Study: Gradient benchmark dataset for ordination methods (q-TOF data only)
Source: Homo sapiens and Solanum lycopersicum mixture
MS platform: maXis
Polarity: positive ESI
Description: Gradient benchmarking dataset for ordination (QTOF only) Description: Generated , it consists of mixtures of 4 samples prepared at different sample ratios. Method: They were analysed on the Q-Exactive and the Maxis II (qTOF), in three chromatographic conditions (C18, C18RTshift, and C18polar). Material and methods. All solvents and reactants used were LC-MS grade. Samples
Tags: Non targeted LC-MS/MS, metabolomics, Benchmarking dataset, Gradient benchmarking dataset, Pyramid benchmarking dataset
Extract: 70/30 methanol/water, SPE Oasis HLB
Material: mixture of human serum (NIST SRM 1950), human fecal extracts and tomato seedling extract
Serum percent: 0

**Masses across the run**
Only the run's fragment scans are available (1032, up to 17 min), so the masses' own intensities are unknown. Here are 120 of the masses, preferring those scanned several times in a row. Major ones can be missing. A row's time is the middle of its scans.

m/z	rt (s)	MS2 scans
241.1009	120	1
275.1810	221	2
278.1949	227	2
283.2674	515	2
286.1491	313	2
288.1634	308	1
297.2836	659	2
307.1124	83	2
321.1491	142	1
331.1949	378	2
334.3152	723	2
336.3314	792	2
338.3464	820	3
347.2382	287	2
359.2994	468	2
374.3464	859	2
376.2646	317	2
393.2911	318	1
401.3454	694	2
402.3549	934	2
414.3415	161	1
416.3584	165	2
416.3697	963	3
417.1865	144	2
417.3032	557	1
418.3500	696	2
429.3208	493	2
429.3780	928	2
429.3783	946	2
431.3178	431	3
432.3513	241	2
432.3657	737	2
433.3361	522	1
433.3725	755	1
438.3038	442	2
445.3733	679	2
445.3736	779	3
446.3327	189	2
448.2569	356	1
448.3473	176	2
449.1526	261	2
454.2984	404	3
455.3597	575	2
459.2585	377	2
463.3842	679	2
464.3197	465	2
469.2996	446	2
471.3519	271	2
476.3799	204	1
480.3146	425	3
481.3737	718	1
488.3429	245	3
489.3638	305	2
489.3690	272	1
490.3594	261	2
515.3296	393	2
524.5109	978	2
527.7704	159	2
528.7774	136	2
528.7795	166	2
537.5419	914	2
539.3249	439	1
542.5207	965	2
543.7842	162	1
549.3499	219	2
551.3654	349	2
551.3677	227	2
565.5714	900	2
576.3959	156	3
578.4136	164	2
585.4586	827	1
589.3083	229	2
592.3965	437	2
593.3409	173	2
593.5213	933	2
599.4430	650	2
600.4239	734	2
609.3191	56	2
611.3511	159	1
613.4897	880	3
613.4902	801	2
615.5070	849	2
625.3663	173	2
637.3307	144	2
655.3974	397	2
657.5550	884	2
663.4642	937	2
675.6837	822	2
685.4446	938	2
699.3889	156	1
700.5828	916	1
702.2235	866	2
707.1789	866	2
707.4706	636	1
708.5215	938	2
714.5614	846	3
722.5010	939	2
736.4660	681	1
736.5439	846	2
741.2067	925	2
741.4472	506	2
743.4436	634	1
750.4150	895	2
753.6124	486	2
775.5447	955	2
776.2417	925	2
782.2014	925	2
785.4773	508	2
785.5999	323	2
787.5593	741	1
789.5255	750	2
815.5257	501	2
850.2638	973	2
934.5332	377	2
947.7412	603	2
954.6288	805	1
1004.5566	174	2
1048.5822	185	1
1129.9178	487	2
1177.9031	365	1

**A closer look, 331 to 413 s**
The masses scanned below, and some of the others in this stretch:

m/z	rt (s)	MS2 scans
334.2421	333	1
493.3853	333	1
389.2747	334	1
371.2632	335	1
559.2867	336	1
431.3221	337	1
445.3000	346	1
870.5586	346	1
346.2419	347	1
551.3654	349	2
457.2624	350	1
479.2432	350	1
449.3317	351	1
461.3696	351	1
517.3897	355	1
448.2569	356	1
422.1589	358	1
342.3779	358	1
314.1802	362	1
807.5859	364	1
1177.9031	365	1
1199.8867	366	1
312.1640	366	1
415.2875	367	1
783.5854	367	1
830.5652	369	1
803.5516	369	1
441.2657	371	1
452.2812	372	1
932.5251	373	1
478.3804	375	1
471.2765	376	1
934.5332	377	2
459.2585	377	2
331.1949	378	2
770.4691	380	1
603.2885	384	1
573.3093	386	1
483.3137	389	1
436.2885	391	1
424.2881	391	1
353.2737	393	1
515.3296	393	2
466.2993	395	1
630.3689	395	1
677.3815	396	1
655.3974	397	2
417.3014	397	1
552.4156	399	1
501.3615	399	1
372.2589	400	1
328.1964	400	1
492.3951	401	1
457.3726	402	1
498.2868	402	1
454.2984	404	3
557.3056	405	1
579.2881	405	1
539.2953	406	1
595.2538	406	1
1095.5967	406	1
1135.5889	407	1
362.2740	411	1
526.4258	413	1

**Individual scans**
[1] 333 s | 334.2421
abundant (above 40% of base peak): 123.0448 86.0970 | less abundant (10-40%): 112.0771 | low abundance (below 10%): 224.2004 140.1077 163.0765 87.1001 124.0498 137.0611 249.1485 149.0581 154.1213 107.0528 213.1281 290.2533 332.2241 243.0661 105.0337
C20H32NO3+; most likely C20H31NO3 as [M+H]+. No structure assigned. Likely class: Piperidines.
Candidates for C20H31NO3 [M+H]+, with the chance of each: O=C(CCCCCCCCc1ccc(O)c(O)c1)N1CCCCC1 (in silico), p=0.23; something else, p=0.77
Fragment ions: 86.0970 C5H12N+; 112.0771 C6H10NO+; 123.0448 C7H7O2+; 137.0611 C8H9O2+; 140.1077 C8H14NO+; 149.0581 C9H9O2+; 163.0765 C10H11O2+; 224.2004 C14H26NO+; 249.1485 C15H21O3+ loss of C5H11N

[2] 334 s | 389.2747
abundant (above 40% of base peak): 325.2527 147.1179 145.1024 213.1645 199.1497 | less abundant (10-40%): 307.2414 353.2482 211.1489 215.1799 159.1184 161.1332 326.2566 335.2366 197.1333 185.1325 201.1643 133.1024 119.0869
[M+H]+ of C24H36O4; a weak lead is 3,12-Diketocholanic acid, CC(CCC(=O)O)C1CCC2C3CCC4CC(=O)CCC4(C)C3CC(=O)C12C or something close to it.
Candidates for C24H36O4 [M+H]+, with the chance of each: 3,12-Diketocholanic acid, CC(CCC(=O)O)C1CCC2C3CCC4CC(=O)CCC4(C)C3CC(=O)C12C, p=0.41; 7,12-Dioxo-5beta-cholan-24-oic acid, CC(CCC(=O)O)C1CCC2C3C(=O)CC4CCCCC4(C)C3CC(=O)C12C, p=0.03; something else, p=0.56
Fragment ions: 119.0869 C9H11+; 133.1024 C10H13+; 145.1024 C11H13+; 147.1179 C11H15+; 159.1184 C12H15+; 161.1332 C12H17+; 185.1325 C14H17+; 197.1333 C15H17+; 199.1497 C15H19+; 201.1643 C15H21+; 211.1489 C16H19+; 213.1645 C16H21+; 215.1799 C16H23+; 307.2414 C23H31+; 325.2527 C23H33O+ loss of CH2O2 + H2O; 335.2366 C24H31O+ loss of 3 H2O; 353.2482 C24H33O2+ loss of 2 H2O

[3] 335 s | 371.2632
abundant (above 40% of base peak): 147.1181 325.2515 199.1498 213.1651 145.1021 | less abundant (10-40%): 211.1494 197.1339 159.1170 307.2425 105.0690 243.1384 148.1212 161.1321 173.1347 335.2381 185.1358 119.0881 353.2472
Appears at about the same time as scan 2, and the two masses fit one molecule, C24H36O4, as [M+H]+ there and [M+H-H2O]+ here. So this ion is probably C24H35O3+.
Candidates for C24H34O3 [M+H]+, with the chance of each: CC(CCC(=O)O)C1CCC2C3C=CC4C=CCCC4(C)C3CC(=O)C12C (in silico), p=0.10; 3-Oxo-5beta-chola-8(14),11-dien-24-oic Acid, CC(CCC(=O)O)C1CCC2=C3CCC4CC(=O)CCC4(C)C3C=CC21C, p=0.04; something else, p=0.86
Fragment ions: 105.0690 C8H9+; 145.1021 C11H13+; 147.1181 C11H15+; 159.1170 C12H15+; 161.1321 C12H17+; 197.1339 C15H17+; 199.1498 C15H19+; 211.1494 C16H19+; 213.1651 C16H21+; 243.1384 C16H19O2+; 307.2425 C23H31+ loss of CH2O2 + H2O; 325.2515 C23H33O+ loss of CH2O2; 335.2381 C24H31O+ loss of 2 H2O; 353.2472 C24H33O2+ loss of H2O

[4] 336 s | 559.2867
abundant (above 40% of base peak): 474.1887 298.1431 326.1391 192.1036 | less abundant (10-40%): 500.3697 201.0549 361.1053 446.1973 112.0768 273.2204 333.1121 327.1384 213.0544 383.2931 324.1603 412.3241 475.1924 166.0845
Tentative composition C33H39N2O6+.
Candidates for C33H38N2O6 [M+H]+, with the chance of each: O=C(C1C=CC(c2ccc3c(c2)OCO3)C(C(=O)N2CCCCC2)C1Cc1ccc2c(c1)OCO2)N1CCCCC1 (in silico), p=0.07; O=C(C1C=CC(c2ccc3c(c2)OCO3)C(Cc2ccc3c(c2)OCO3)C1C(=O)N1CCCCC1)N1CCCCC1 (in silico), p=0.03; something else, p=0.90
Fragment ions: 112.0768 C6H10NO+; 166.0845 C9H12NO2+; 192.1036 C11H14NO2+; 201.0549 C12H9O3+; 213.0544 C13H9O3+; 273.2204 C19H29O+; 298.1431 C18H20NO3+; 324.1603 C20H22NO3+; 326.1391 C19H20NO4+; 327.1384 C23H19O2+; 333.1121 C21H17O4+; 361.1053 C22H17O5+; 446.1973 C27H28NO5+; 474.1887 C28H28NO6+ loss of C5H11N

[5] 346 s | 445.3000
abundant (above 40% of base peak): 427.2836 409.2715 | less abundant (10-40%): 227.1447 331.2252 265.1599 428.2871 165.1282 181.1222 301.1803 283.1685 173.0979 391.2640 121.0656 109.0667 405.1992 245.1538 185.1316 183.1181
C27H41O5+; most likely C27H40O5 as [M+H]+. No structure assigned. This scan alone may not settle the call.
Candidates for C27H40O5 [M+H]+, with the chance of each: CC1CCC2(OC1)OC1CC3C4=C(CC(=O)C3(C)C1C2C)C1(C)CC(O)C(O)CC1CC4, p=0.16; something else, p=0.84
Fragment ions: 121.0656 C8H9O+; 165.1282 C11H17O+; 173.0979 C12H13O+; 181.1222 C11H17O2+; 183.1181 C14H15+; 185.1316 C14H17+; 227.1447 C16H19O+; 245.1538 C16H21O2+; 283.1685 C19H23O2+; 301.1803 C19H25O3+; 331.2252 C21H31O3+; 391.2640 C27H35O2+ loss of 3 H2O; 409.2715 C27H37O3+ loss of 2 H2O; 427.2836 C27H39O4+ loss of H2O

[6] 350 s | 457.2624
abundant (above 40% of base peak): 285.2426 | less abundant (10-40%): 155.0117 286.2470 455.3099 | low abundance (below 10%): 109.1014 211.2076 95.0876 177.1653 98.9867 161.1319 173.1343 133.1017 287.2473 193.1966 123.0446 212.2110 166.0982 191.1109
Tentatively the lipid LPG 14:0 (C20H41O9P, [M+H]+).
Fragment ions: 109.1014 C8H13+; 177.1653 C13H21+; 211.2076 C14H27O+; 285.2426 C17H33O3+

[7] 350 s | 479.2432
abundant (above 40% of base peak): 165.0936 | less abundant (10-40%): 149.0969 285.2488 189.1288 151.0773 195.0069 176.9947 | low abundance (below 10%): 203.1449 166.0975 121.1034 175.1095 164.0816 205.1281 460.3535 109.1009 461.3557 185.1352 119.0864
Elutes with scan 6, and together they fit one molecule, C20H41O9P, as [M+H]+ there and [M+Na]+ here. That would make the ion C20H41NaO9P+.

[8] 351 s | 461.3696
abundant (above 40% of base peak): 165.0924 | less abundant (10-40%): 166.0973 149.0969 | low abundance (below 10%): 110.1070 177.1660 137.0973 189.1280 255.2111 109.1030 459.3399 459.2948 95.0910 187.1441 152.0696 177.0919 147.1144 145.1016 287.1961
Tentative composition C28H49N2O3+.
Fragment ions: 137.0973 C9H13O+; 149.0969 C10H13O+; 165.0924 C10H13O2+; 187.1441 C9H19N2O2+; 189.1280 C13H17O+; 255.2111 C19H27+

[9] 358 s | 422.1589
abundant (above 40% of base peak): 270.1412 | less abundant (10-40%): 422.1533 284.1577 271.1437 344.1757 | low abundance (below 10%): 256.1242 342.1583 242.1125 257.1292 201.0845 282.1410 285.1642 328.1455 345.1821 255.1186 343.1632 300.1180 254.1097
[M+H]+ of C20H24FN3O4S; a weak lead is CC(C)c1nc(N(C)S(C)(=O)=O)nc(-c2ccc(F)cc2)c1C=CC1OCCO1 or something close to it.
Fragment ions: 256.1242 C15H15FN3+; 342.1583 C19H21FN3O2+ loss of CH4O2S; 344.1757 C19H23FN3O2+ loss of CH2O2S; 422.1533 precursor

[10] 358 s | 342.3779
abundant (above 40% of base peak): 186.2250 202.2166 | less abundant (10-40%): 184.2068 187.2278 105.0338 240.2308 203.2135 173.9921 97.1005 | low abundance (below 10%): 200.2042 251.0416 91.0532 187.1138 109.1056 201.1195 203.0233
C22H48NO+; most likely C22H48NO as [M]+. No structure assigned.

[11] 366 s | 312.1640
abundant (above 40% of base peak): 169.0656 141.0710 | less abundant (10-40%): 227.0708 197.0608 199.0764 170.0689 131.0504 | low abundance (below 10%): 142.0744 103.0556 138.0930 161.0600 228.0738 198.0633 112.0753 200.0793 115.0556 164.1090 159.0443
Tentative composition C16H26NO3S+.
Fragment ions: 131.0504 C9H7O+; 138.0930 C8H12NO+; 141.0710 C11H9+; 161.0600 C10H9O2+; 169.0656 C12H9O+; 197.0608 C10H13O2S+; 199.0764 C10H15O2S+

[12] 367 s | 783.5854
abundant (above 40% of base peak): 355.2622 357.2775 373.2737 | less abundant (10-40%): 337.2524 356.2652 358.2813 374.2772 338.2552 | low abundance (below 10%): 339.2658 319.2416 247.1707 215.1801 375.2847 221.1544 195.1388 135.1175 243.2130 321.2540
[M+H]+ of C48H78O8; a weak lead is CC(CCC(=O)O)C1CCC2C3C(O)CC4CC(OC(=O)CCC(C)C5CCC6C7C(O)CC8CC(O)CCC8(C)C7CC(O)C56C)CCC4(C)C3CCC12C or something close to it.
Candidates for C48H78O8 [M+H]+, with the chance of each: CC(CCC(=O)O)C1CCC2C3C(O)CC4CC(OC(=O)CCC(C)C5CCC6C7C(O)CC8CC(O)CCC8(C)C7CC(O)C56C)CCC4(C)C3CCC12C, p=0.34; CC(CCC(=O)OC1CCC2(C)C(C1)CC(O)C1C2CC(O)C2(C)C(C(C)CCC(=O)O)CCC12)C1CCC2C3CCC4CC(O)CCC4(C)C3CC(O)C12C, p=0.10; CC(CCC(=O)OC1CCC2(C)C(C1)CC(O)C1C2CC(O)C2(C)C(C(C)CCC(=O)O)CCC12)C1CCC2C3C(O)CC4CC(O)CCC4(C)C3CCC12C, p=0.07; something else, p=0.49
Fragment ions: 247.1707 C16H23O2+; 319.2416 C24H31+; 337.2524 C24H33O+; 339.2658 C24H35O+; 355.2622 C24H35O2+; 357.2775 C24H37O2+; 373.2737 C24H37O3+

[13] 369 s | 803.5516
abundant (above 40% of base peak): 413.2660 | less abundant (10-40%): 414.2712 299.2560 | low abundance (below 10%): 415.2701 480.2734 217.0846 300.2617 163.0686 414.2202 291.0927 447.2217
Tentative composition C48H76NaO8+. Another ion of the same compound would help confirm this.
Fragment ions: 299.2560 C18H35O3+

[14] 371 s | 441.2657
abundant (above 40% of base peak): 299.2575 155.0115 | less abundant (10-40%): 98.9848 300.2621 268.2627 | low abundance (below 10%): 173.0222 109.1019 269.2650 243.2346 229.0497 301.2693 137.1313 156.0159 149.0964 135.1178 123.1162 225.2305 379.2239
Tentatively the lipid LPG O-14:1 (C20H41O8P, [M+H]+). This scan alone may not settle the call.
Fragment ions: 98.9848 H4O4P+; 299.2575 C18H35O3+

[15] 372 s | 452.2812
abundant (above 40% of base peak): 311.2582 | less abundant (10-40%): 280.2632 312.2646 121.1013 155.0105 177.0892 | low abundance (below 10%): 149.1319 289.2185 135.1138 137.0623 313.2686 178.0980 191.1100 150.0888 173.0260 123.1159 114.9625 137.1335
Probably LPE 16:1, C21H42NO7P, as [M+H]+. This scan alone may not settle the call.
Fragment ions: 121.1013 C9H13+; 123.1159 C9H15+; 137.1335 C10H17+; 149.1319 C11H17+; 155.0105 C3H8O5P+; 177.0892 C11H13O2+; 280.2632 C18H34NO+; 289.2185 C19H29O2+; 311.2582 C19H35O3+

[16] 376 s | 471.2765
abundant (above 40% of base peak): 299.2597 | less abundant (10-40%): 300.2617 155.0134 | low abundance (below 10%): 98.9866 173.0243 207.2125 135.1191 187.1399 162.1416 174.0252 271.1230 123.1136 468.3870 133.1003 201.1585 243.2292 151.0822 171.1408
[M+H]+ of LPG 15:0, C21H43O9P.
Fragment ions: 299.2597 C18H35O3+

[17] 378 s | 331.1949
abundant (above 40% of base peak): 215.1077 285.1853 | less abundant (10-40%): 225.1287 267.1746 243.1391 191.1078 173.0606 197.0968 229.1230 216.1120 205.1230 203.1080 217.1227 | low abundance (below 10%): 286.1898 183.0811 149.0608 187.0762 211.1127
Tentatively Carnosol, CC(C)c1cc2c(c(O)c1O)C13CCCC(C)(C)C1CC2OC3=O (C20H26O4, [M+H]+).
Candidates for C20H26O4 [M+H]+, with the chance of each: Carnosol, CC(C)c1cc2c(c(O)c1O)C13CCCC(C)(C)C1CC2OC3=O, p=0.64; CC(C)c1cc2c(c(O)c1O)C1C3CCC(C)(C)C1CC2OC3=O, p=0.05; CC(C)c1cc(O)c2c(c1O)C1CC3C(C)(C)CCCC23C(=O)O1, p=0.04; CC(C)C1=CC(=O)C2=C(CCC3C(C)(C)CCCC23C(=O)O)C1=O, p=0.03; something else, p=0.24
Fragment ions: 149.0608 C9H9O2+; 173.0606 C11H9O2+; 183.0811 C13H11O+; 187.0762 C12H11O2+; 191.1078 C12H15O2+; 197.0968 C14H13O+; 203.1080 C13H15O2+; 205.1230 C13H17O2+; 211.1127 C15H15O+; 215.1077 C14H15O2+; 217.1227 C14H17O2+; 225.1287 C16H17O+; 229.1230 C15H17O2+; 243.1391 C16H19O2+ loss of C4H8O2; 267.1746 C19H23O+ loss of CH2O2 + H2O; 285.1853 C19H25O2+ loss of CH2O2

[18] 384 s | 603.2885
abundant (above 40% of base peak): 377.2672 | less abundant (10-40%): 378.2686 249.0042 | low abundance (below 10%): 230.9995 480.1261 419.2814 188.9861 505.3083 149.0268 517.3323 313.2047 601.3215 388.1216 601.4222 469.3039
Probably SQMG 18:2, C27H48O11S, as [M+Na]+.
Fragment ions: 149.0268 C5H9O3S+; 505.3083 C27H46NaO7+ loss of H2O4S

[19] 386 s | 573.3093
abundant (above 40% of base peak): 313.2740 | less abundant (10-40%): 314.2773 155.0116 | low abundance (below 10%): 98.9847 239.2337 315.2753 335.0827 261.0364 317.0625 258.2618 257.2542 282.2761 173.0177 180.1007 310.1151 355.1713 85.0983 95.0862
Probably LPI 16:0, C25H49O12P, as [M+H]+.
Fragment ions: 98.9847 H4O4P+; 313.2740 C19H37O3+

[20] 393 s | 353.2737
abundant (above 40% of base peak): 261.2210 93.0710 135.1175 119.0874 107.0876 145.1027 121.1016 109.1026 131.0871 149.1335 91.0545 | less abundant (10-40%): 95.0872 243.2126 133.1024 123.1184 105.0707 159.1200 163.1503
[M+H]+ of MG 18:3, C21H36O4.
Fragment ions: 91.0545 C7H7+; 93.0710 C7H9+; 95.0872 C7H11+; 105.0707 C8H9+; 109.1026 C8H13+; 121.1016 C9H13+; 123.1184 C9H15+; 131.0871 C10H11+; 133.1024 C10H13+; 135.1175 C10H15+; 145.1027 C11H13+; 149.1335 C11H17+; 243.2126 C18H27+; 261.2210 C18H29O+ loss of C3H8O3

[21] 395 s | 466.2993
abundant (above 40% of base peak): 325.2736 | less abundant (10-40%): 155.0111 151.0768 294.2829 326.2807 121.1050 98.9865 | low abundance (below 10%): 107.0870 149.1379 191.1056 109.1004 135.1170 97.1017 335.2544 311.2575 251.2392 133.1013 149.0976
Tentative composition C29H40NO4+. This scan alone may not settle the call.

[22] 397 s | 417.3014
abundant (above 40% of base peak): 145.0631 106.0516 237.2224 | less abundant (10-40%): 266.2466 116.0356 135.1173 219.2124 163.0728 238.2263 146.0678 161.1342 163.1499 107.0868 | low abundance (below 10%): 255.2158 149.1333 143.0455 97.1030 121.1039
C21H41N2O6+; most likely C21H40N2O6 as [M+H]+. No structure assigned.
Candidates for C21H40N2O6 [M+H]+, with the chance of each: CCCCCCCCCCCCCC(O)CC(=O)NCC(=O)NC(CO)C(=O)O (in silico), p=0.15; CC(C)CCCCCCCCCCC(O)CC(=O)NCC(=O)NC(CO)C(=O)O (in silico), p=0.06; something else, p=0.79
Fragment ions: 106.0516 C3H8NO3+; 107.0868 C8H11+; 116.0356 C4H6NO3+; 135.1173 C10H15+; 143.0455 C5H7N2O3+; 145.0631 C10H9O+; 149.1333 C11H17+; 161.1342 C12H17+; 163.0728 C5H11N2O4+; 163.1499 C12H19+; 219.2124 C16H27+; 237.2224 C16H29O+; 266.2466 C17H32NO+

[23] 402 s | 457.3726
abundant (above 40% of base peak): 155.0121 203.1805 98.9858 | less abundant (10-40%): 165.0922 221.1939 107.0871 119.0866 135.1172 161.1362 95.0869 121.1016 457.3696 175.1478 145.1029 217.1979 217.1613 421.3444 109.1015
Composition C30H49O3+; not identified further.

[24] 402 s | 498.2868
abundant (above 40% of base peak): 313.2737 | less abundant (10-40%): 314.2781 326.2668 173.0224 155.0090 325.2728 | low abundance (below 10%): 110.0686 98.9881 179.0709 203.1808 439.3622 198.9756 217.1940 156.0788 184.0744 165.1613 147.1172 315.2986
Probably LPS 16:0, C22H44NO9P, as [M+H]+.
Fragment ions: 147.1172 C11H15+; 155.0090 C3H8O5P+; 179.0709 C10H11O3+; 203.1808 C15H23+; 217.1940 C16H25+; 313.2737 C19H37O3+; 325.2728 C20H37O3+; 326.2668 C19H36NO3+

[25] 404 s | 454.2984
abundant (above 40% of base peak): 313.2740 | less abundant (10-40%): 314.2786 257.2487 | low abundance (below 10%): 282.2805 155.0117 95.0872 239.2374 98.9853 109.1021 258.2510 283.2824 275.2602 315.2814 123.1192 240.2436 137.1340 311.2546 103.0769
Composition C21H45NO7P+; not identified further. Likely class: Glycerophospholipids.
Fragment ions: 95.0872 C7H11+; 98.9853 H4O4P+; 109.1021 C8H13+; 239.2374 C16H31O+; 257.2487 C16H33O2+; 282.2805 C18H36NO+; 313.2740 C19H37O3+

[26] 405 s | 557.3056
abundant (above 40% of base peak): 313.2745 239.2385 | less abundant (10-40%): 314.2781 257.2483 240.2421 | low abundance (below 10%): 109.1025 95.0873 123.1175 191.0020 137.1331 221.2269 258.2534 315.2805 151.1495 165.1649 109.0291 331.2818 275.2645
Tentatively the lipid SQMG 16:0 (C25H48O11S, [M+H]+).
Fragment ions: 95.0873 C7H11+; 109.1025 C8H13+; 123.1175 C9H15+; 137.1331 C10H17+; 221.2269 C16H29+; 239.2385 C16H31O+; 257.2483 C16H33O2+; 313.2745 C19H37O3+

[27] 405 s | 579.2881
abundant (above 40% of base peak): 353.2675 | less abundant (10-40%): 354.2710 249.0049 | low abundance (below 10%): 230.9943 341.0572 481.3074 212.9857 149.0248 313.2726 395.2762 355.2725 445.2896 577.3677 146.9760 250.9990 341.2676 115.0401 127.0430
Elutes with scan 26, and together they fit one molecule, C25H48O11S, as [M+H]+ there and [M+Na]+ here. Tentatively the lipid SQMG 16:0 (C25H48O11S, [M+Na]+).
Fragment ions: 341.0572 C11H17O10S+

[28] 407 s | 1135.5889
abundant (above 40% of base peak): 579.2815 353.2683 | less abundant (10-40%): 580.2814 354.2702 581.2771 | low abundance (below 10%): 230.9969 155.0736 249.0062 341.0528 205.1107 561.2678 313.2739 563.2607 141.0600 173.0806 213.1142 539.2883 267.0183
Appears at about the same time as scan 26, and together they fit one molecule, C25H48O11S, as [M+H]+ there and [2M+Na]+ here. The ion is then C50H96NaO22S2+.

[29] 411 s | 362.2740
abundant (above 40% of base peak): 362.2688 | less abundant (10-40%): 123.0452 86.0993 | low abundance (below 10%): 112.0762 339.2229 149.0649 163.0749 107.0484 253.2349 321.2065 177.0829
C22H36NO3+; most likely C22H35NO3 as [M+H]+. No structure assigned.
Candidates for C22H35NO3 [M+H]+, with the chance of each: O=C(CCCCCCCCCCc1ccc(O)c(O)c1)N1CCCCC1 (in silico), p=0.19; something else, p=0.81
Fragment ions: 107.0484 C7H7O+; 112.0762 C6H10NO+; 123.0452 C7H7O2+; 163.0749 C10H11O2+; 362.2688 precursor

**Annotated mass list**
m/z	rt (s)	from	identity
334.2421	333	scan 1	probably C20H31NO3 [M+H]+
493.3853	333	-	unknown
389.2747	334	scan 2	tentatively 3,12-Diketocholanic acid or an isomer, C24H36O4 [M+H]+
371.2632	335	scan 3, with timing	probably [M+H-H2O]+ of the molecule that gives 389.2747 (tentatively 3,12-Diketocholanic acid or an isomer)
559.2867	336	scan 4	tentatively C33H39N2O6+
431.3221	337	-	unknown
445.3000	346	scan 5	probably C27H40O5 [M+H]+
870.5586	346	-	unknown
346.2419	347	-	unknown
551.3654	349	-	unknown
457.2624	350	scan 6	tentatively LPG 14:0, C20H41O9P [M+H]+
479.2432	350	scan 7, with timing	probably [M+Na]+ of the molecule that gives 457.2624 (tentatively LPG 14:0)
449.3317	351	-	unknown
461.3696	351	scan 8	tentatively C28H49N2O3+
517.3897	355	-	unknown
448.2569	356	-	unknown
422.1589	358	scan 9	tentatively CC(C)c1nc(N(C)S(C)(=O)=O)nc(-c2ccc(F)cc2)c1C=CC1OCCO1 or an isomer, C20H24FN3O4S [M+H]+
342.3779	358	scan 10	probably C22H48NO [M]+
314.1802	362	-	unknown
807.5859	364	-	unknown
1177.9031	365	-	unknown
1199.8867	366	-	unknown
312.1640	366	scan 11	tentatively C16H26NO3S+
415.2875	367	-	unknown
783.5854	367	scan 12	tentatively CC(CCC(=O)O)C1CCC2C3C(O)CC4CC(OC(=O)CCC(C)C5CCC6C7C(O)CC8CC(O)CCC8(C)C7CC(O)C56C)CCC4(C)C3CCC12C or an isomer, C48H78O8 [M+H]+
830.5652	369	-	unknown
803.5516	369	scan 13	tentatively C48H76NaO8+
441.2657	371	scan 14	tentatively LPG O-14:1, C20H41O8P [M+H]+
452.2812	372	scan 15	likely LPE 16:1, C21H42NO7P [M+H]+
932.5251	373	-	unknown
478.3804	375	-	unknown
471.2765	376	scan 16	LPG 15:0, C21H43O9P [M+H]+
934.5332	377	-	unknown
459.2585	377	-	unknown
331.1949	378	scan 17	tentatively Carnosol, C20H26O4 [M+H]+
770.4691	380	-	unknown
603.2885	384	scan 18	likely SQMG 18:2, C27H48O11S [M+Na]+
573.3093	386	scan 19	likely LPI 16:0, C25H49O12P [M+H]+
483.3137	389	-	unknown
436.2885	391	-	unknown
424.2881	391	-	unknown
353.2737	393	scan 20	MG 18:3, C21H36O4 [M+H]+
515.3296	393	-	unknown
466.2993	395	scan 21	tentatively C29H40NO4+
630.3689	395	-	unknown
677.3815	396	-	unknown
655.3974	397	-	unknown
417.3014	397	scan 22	probably C21H40N2O6 [M+H]+
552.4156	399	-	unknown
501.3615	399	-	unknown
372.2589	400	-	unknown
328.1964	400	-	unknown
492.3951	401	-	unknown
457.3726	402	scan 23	probably C30H49O3+
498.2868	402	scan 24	likely LPS 16:0, C22H44NO9P [M+H]+
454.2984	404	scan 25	C21H45NO7P+
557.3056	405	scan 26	tentatively SQMG 16:0, C25H48O11S [M+H]+
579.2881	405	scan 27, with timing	probably [M+Na]+ of the molecule that gives 557.3056 (tentatively SQMG 16:0)
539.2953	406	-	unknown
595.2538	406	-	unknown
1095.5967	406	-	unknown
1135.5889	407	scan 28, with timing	probably [2M+Na]+ of the molecule that gives 557.3056 (tentatively SQMG 16:0)
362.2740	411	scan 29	probably C22H35NO3 [M+H]+
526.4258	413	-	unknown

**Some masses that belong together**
- At 334 s, 2 masses probably come from one molecule, tentatively 3,12-Diketocholanic acid or an isomer (C24H36O4): 389.2747 [M+H]+ and 371.2632 [M+H-H2O]+.
- At 350 s, 2 masses probably come from one molecule, tentatively LPG 14:0 (C20H41O9P): 457.2624 [M+H]+ and 479.2432 [M+Na]+.
- At 405 s, 3 masses probably come from one molecule, tentatively SQMG 16:0 (C25H48O11S): 557.3056 [M+H]+, 579.2881 [M+Na]+ and 1135.5889 [2M+Na]+.